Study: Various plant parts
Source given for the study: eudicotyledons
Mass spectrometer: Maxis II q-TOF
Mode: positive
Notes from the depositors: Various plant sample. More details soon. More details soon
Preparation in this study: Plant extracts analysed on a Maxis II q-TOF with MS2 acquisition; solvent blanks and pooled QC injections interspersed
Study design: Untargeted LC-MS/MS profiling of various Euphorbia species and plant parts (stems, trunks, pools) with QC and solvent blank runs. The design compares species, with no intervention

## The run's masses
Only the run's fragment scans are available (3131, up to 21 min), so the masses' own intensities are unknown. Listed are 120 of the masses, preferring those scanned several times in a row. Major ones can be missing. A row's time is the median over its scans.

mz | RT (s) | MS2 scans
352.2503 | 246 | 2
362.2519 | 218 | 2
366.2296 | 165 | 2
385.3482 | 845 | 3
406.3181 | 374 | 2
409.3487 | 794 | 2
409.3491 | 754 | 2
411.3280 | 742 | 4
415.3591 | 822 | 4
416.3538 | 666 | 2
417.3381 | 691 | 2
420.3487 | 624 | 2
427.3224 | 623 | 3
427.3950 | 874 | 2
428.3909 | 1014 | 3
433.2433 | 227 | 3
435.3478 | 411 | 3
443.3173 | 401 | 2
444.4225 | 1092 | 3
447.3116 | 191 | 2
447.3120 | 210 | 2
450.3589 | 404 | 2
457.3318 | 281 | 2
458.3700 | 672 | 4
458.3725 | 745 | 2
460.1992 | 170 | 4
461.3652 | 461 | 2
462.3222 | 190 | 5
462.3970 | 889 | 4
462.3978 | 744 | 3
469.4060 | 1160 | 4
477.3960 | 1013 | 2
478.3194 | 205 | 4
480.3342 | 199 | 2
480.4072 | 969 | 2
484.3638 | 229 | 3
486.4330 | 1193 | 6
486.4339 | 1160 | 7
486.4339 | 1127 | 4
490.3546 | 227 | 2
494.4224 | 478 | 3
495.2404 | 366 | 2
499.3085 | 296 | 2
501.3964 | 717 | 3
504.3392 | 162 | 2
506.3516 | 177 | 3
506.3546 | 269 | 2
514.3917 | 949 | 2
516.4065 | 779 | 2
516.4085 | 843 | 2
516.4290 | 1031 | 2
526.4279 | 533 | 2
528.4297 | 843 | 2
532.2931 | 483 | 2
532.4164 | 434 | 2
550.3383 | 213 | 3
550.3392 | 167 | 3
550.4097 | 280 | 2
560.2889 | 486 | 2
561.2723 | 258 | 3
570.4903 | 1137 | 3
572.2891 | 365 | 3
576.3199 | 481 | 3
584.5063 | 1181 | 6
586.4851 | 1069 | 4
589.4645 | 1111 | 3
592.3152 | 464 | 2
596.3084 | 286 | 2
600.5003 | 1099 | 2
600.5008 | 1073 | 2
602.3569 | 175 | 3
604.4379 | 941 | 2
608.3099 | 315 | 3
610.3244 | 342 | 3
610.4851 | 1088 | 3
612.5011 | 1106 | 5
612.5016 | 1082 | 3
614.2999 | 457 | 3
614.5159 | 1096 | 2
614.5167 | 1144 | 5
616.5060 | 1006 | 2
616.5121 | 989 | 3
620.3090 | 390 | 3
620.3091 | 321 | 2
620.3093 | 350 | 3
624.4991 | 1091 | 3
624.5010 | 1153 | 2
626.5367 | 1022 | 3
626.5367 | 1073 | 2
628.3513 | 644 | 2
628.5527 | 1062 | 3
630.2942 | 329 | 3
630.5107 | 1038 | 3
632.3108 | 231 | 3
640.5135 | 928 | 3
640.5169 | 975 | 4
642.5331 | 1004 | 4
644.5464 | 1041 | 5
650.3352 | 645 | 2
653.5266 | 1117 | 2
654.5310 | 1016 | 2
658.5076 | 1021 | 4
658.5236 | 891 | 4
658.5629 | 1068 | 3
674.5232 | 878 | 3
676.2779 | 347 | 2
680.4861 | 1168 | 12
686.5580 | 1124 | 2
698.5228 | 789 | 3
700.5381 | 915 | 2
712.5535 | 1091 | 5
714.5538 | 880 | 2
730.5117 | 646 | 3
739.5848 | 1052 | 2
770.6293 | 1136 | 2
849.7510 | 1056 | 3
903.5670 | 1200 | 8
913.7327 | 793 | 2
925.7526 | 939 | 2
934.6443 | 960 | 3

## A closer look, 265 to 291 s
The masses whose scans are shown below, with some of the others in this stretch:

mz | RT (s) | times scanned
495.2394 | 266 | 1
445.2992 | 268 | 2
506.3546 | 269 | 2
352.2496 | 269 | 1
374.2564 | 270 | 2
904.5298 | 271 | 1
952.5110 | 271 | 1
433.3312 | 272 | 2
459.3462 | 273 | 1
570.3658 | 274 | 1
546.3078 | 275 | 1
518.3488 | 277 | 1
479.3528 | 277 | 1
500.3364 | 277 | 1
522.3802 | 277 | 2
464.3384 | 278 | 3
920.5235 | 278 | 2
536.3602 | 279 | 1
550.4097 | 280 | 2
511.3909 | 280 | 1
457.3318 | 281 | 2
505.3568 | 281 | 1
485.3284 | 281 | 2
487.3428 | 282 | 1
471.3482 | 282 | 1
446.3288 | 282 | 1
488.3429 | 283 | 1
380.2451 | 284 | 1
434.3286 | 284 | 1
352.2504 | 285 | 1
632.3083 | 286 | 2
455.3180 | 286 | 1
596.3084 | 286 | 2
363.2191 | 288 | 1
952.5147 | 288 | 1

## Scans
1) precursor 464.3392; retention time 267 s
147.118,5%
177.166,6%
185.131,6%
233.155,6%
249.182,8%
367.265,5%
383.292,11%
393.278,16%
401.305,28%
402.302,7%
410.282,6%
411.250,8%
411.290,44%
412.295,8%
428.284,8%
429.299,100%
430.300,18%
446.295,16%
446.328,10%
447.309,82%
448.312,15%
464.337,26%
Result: The ion is C27H46NO5+.
Peaks:
  464.337 C27H46NO5+ precursor
  447.309 C27H43O5+ loss of NH3
  446.328 C27H44NO4+ loss of H2O
  429.299 C27H41O4+ loss of H2O + NH3
  411.290 C27H39O3+ loss of 2 H2O + NH3
  402.302 C25H40NO3+ loss of C2H6O2
  401.305 C26H41O3+ loss of CH5NO2
  393.278 C27H37O2+
  383.292 C26H39O2+
  367.265 C25H35O2+
  233.155 C15H21O2+

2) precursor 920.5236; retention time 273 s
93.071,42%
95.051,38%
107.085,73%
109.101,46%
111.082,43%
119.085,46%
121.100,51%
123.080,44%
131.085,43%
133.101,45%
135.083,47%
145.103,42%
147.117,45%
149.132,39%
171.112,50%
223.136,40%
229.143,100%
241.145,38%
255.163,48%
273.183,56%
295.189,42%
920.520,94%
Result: Small ions: 147.117 C11H15+, 131.085 C10H11+, 119.085 C9H11+, 109.101 C8H13+, 107.085 C8H11+, 93.071 C7H9+. Formula: undetermined. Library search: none.

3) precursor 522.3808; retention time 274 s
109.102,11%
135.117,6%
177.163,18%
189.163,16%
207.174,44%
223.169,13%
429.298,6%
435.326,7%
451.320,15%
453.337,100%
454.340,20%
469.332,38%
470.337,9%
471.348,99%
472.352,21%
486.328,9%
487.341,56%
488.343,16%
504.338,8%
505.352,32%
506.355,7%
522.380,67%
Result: The ion is C30H52NO6+.

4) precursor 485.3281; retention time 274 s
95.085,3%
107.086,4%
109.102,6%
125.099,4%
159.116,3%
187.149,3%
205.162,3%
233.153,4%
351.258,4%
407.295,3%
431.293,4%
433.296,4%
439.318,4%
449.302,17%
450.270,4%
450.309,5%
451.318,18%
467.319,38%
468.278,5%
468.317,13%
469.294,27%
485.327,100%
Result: The ion is C30H45O5+.

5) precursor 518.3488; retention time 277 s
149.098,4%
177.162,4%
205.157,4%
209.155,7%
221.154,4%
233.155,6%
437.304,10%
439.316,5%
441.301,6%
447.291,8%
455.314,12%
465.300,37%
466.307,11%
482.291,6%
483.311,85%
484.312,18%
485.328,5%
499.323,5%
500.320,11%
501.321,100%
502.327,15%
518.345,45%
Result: Ion C30H48NO6+, likely [M+NH4]+ of C30H44O6; structure open.
Peaks:
  518.345 C30H48NO6+ precursor
  501.321 C30H45O6+ loss of NH3
  483.311 C30H43O5+ loss of H2O + NH3
  466.307 C30H42O4+•
  465.300 C30H41O4+ loss of 2 H2O + NH3
  455.314 C29H43O4+ loss of CH5NO2
  447.291 C30H39O3+
  441.301 C28H41O4+ loss of C2H7NO2
  437.304 C29H41O3+
  233.155 C15H21O2+
  221.154 C14H21O2+

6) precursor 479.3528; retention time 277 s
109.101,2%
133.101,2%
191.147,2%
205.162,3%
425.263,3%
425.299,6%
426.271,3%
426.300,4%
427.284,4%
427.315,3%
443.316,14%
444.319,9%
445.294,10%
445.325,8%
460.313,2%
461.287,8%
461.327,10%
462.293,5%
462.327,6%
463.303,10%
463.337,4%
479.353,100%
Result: Tentative composition C30H48NaO3+. Another ion of the same compound would help confirm this.

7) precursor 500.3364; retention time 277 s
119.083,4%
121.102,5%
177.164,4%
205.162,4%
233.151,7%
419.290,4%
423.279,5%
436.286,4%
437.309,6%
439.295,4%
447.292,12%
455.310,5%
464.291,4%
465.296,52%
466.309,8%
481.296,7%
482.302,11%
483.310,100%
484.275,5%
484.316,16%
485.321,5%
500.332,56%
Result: Neutral losses: H2O + NH3 to 465.296. Tentative formulas, best first: C28H47NNaO5+, score 0.09. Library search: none.

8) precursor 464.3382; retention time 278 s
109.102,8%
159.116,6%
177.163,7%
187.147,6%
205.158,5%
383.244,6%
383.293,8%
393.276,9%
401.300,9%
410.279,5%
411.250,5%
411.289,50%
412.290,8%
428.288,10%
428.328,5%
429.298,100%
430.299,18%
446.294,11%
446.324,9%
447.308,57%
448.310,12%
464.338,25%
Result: The ion is C27H46NO5+.
Peaks:
  464.338 C27H46NO5+ precursor
  447.308 C27H43O5+ loss of NH3
  446.324 C27H44NO4+ loss of H2O
  429.298 C27H41O4+ loss of H2O + NH3
  411.289 C27H39O3+ loss of 2 H2O + NH3
  383.293 C26H39O2+
  205.158 C14H21O+
  187.147 C14H19+
  177.163 C13H21+
  159.116 C12H15+
  109.102 C8H13+

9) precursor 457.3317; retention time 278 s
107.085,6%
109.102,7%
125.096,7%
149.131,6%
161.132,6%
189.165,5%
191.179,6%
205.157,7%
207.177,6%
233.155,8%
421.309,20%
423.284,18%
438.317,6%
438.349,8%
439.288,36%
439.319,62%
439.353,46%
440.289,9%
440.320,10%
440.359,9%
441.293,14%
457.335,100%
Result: Neutral losses: H2O to 439.319, 2 H2O to 421.309. Small ions: 109.102 C8H13+, 107.085 C8H11+. Formula: undetermined. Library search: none.

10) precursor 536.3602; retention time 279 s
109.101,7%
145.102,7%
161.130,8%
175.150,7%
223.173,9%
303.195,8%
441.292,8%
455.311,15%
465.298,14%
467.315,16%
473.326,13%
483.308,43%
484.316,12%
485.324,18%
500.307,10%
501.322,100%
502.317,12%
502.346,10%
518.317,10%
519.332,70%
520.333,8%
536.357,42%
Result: Ion C30H50NO7+, likely [M+NH4]+ of C30H46O7; structure open.
Peaks:
  536.357 C30H50NO7+ precursor
  519.332 C30H47O7+ loss of NH3
  502.317 C29H44NO6+
  501.322 C30H45O6+ loss of H2O + NH3
  484.316 C30H44O5+•
  483.308 C30H43O5+ loss of 2 H2O + NH3
  473.326 C29H45O5+ loss of CH5NO2
  465.298 C30H41O4+
  303.195 C19H27O3+
  145.102 C11H13+
  109.101 C8H13+

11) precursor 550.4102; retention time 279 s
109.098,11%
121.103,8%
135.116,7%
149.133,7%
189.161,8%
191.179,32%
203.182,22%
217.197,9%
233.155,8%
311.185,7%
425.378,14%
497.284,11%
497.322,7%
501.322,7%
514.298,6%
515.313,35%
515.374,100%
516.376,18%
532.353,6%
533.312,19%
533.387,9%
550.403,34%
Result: Tentative composition C32H56NO6+.
Peaks:
  533.387 C32H53O6+ loss of NH3
  515.374 C32H51O5+ loss of H2O + NH3
  425.378 C30H49O+
  311.185 C17H27O5+
  233.155 C15H21O2+

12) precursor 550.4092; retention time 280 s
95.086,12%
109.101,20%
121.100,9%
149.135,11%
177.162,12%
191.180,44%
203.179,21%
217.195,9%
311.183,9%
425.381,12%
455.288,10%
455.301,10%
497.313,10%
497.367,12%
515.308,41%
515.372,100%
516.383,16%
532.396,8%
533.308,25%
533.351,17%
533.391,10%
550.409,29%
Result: Tentative composition C32H56NO6+.
Peaks:
  550.409 C32H56NO6+ precursor
  516.383 C32H52O5+•
  515.372 C32H51O5+ loss of H2O + NH3
  217.195 C16H25+
  109.101 C8H13+
  95.086 C7H11+

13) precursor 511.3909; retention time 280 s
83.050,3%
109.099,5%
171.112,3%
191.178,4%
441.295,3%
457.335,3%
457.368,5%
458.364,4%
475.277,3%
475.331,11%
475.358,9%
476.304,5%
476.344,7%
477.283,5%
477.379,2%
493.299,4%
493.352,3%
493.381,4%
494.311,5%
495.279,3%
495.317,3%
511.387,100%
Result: Small ions: 83.050 C5H7O+. Formula: undetermined. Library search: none.

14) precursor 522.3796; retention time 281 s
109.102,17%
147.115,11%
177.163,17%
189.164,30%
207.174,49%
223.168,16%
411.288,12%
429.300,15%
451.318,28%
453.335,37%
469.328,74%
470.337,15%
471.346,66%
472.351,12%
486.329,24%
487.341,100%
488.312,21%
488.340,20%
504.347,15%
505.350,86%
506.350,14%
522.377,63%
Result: The ion is C30H52NO6+.
Peaks:
  522.377 C30H52NO6+ precursor
  506.350 C29H48NO6+ loss of CH4
  505.350 C30H49O6+ loss of NH3
  504.347 C30H48O6+•
  488.340 C29H46NO5+
  487.341 C30H47O5+ loss of H2O + NH3
  470.337 C30H46O4+•
  469.328 C30H45O4+ loss of 2 H2O + NH3
  451.318 C30H43O3+
  429.300 C27H41O4+
  411.288 C27H39O3+
  223.168 C14H23O2+
  207.174 C14H23O+
  177.163 C13H21+
  109.102 C8H13+

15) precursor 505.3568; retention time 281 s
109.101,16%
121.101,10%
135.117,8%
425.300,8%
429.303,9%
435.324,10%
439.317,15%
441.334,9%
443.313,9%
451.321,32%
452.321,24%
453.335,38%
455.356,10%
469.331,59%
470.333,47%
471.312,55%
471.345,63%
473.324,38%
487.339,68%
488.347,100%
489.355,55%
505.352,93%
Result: Tentative composition C30H49O6+.

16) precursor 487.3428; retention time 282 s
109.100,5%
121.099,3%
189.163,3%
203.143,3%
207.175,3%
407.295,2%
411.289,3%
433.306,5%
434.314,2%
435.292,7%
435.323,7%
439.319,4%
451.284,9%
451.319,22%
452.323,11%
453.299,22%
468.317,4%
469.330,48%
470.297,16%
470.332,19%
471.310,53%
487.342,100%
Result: The ion is C30H47O5+.
Peaks:
  487.342 C30H47O5+ precursor
  471.310 C29H43O5+ loss of CH4
  469.330 C30H45O4+ loss of H2O
  453.299 C29H41O4+
  451.319 C30H43O3+ loss of 2 H2O
  439.319 C29H43O3+ loss of CH4O2
  411.289 C27H39O3+ loss of C3H8O2
  407.295 C28H39O2+
  207.175 C14H23O+
  203.143 C14H19O+

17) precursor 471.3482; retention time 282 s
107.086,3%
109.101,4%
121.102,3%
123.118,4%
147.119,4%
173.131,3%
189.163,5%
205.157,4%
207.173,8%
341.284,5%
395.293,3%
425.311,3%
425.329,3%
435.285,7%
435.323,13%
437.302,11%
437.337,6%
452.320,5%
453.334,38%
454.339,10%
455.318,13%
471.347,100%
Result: The ion is C30H47O4+.
Peaks:
  471.347 C30H47O4+ precursor
  455.318 C29H43O4+ loss of CH4
  453.334 C30H45O3+ loss of H2O
  437.302 C29H41O3+
  395.293 C27H39O2+ loss of C3H8O2
  341.284 C24H37O+
  207.173 C14H23O+
  109.101 C8H13+
  107.086 C8H11+

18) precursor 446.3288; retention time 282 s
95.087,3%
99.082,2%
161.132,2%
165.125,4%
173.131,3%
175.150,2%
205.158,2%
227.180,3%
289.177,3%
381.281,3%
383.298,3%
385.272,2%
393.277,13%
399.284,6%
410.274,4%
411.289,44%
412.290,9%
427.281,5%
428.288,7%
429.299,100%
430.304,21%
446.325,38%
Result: The ion is C27H44NO4+. Another ion of the same compound would help confirm this.
Peaks:
  446.325 C27H44NO4+ precursor
  429.299 C27H41O4+ loss of NH3
  411.289 C27H39O3+ loss of H2O + NH3
  393.277 C27H37O2+ loss of 2 H2O + NH3

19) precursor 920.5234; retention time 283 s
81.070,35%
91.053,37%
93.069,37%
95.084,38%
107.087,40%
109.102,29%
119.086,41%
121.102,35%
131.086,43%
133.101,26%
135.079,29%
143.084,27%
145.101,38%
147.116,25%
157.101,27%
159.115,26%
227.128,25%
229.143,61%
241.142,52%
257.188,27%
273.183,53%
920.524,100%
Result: Small ions: 157.101 C12H13+, 147.116 C11H15+, 145.101 C11H13+, 131.086 C10H11+, 119.086 C9H11+, 93.069 C7H9+, 81.070 C6H9+. Formula: undetermined. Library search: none.

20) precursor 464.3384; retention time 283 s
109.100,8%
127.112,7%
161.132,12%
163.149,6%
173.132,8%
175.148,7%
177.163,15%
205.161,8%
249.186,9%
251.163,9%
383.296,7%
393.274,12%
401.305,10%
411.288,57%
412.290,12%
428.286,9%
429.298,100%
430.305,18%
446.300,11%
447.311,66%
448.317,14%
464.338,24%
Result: The ion is C27H46NO5+.
Peaks:
  464.338 C27H46NO5+ precursor
  448.317 C27H44O5+•
  447.311 C27H43O5+ loss of NH3
  446.300 C27H42O5+•
  429.298 C27H41O4+ loss of H2O + NH3
  411.288 C27H39O3+ loss of 2 H2O + NH3
  401.305 C26H41O3+ loss of CH5NO2
  383.296 C26H39O2+
  251.163 C15H23O3+
  249.186 C16H25O2+
  177.163 C13H21+
  173.132 C13H17+
  127.112 C8H15O+
  109.100 C8H13+

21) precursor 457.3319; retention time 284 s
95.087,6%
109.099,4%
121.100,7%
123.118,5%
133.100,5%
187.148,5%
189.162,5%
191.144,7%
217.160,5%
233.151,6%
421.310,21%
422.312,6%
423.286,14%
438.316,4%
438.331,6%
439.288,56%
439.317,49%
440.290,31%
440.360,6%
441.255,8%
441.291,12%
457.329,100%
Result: Tentative composition C29H45O4+.

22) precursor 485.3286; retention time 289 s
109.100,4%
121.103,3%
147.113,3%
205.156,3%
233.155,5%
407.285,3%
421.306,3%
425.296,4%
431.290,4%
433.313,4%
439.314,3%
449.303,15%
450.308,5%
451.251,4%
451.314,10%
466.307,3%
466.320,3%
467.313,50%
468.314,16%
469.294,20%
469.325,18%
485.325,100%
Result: The ion is C30H45O5+. This scan alone may not settle the call.
Peaks:
  485.325 C30H45O5+ precursor
  469.294 C29H41O5+ loss of CH4
  467.313 C30H43O4+ loss of H2O
  449.303 C30H41O3+ loss of 2 H2O

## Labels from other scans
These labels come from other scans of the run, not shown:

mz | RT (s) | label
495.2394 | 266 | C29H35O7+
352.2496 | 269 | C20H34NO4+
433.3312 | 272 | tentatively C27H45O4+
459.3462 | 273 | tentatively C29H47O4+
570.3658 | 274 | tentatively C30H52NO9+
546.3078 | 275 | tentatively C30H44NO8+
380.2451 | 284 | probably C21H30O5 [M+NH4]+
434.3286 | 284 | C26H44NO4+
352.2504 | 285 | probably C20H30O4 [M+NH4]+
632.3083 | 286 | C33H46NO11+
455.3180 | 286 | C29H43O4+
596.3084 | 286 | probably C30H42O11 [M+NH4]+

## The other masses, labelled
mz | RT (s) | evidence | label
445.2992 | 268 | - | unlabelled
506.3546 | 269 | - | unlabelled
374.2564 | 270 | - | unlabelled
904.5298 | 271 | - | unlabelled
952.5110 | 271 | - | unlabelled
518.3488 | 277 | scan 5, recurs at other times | probably C30H44O6 [M+NH4]+ (perhaps background, or a peak's tail)
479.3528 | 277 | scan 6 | tentatively C30H48NaO3+
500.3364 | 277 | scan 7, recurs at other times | unlabelled (perhaps background, or a peak's tail)
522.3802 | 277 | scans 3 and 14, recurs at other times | probably C30H52NO6+ (perhaps background, or a peak's tail)
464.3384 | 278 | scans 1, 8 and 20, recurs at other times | C27H46NO5+ (perhaps background, or a peak's tail)
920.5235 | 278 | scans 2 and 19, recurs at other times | unlabelled (perhaps background, or a peak's tail)
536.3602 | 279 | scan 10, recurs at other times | probably C30H46O7 [M+NH4]+ (perhaps background, or a peak's tail)
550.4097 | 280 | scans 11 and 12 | tentatively C32H56NO6+
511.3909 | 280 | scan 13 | unlabelled
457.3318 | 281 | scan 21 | tentatively C29H45O4+
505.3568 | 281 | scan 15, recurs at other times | tentatively C30H49O6+ (perhaps background, or a peak's tail)
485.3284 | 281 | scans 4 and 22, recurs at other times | probably C30H45O5+ (perhaps background, or a peak's tail)
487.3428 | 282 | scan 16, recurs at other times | C30H47O5+ (perhaps background, or a peak's tail)
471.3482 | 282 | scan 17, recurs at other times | C30H47O4+ (perhaps background, or a peak's tail)
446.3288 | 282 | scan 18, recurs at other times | probably C27H44NO4+ (perhaps background, or a peak's tail)
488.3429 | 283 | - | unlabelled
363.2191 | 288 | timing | probably [M+H]+ of the molecule that gives 380.2451 (C21H30O5)
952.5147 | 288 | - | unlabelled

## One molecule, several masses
- At 284 s, 2 masses probably come from one molecule, C21H30O5: 380.2451 [M+NH4]+ and 363.2191 [M+H]+.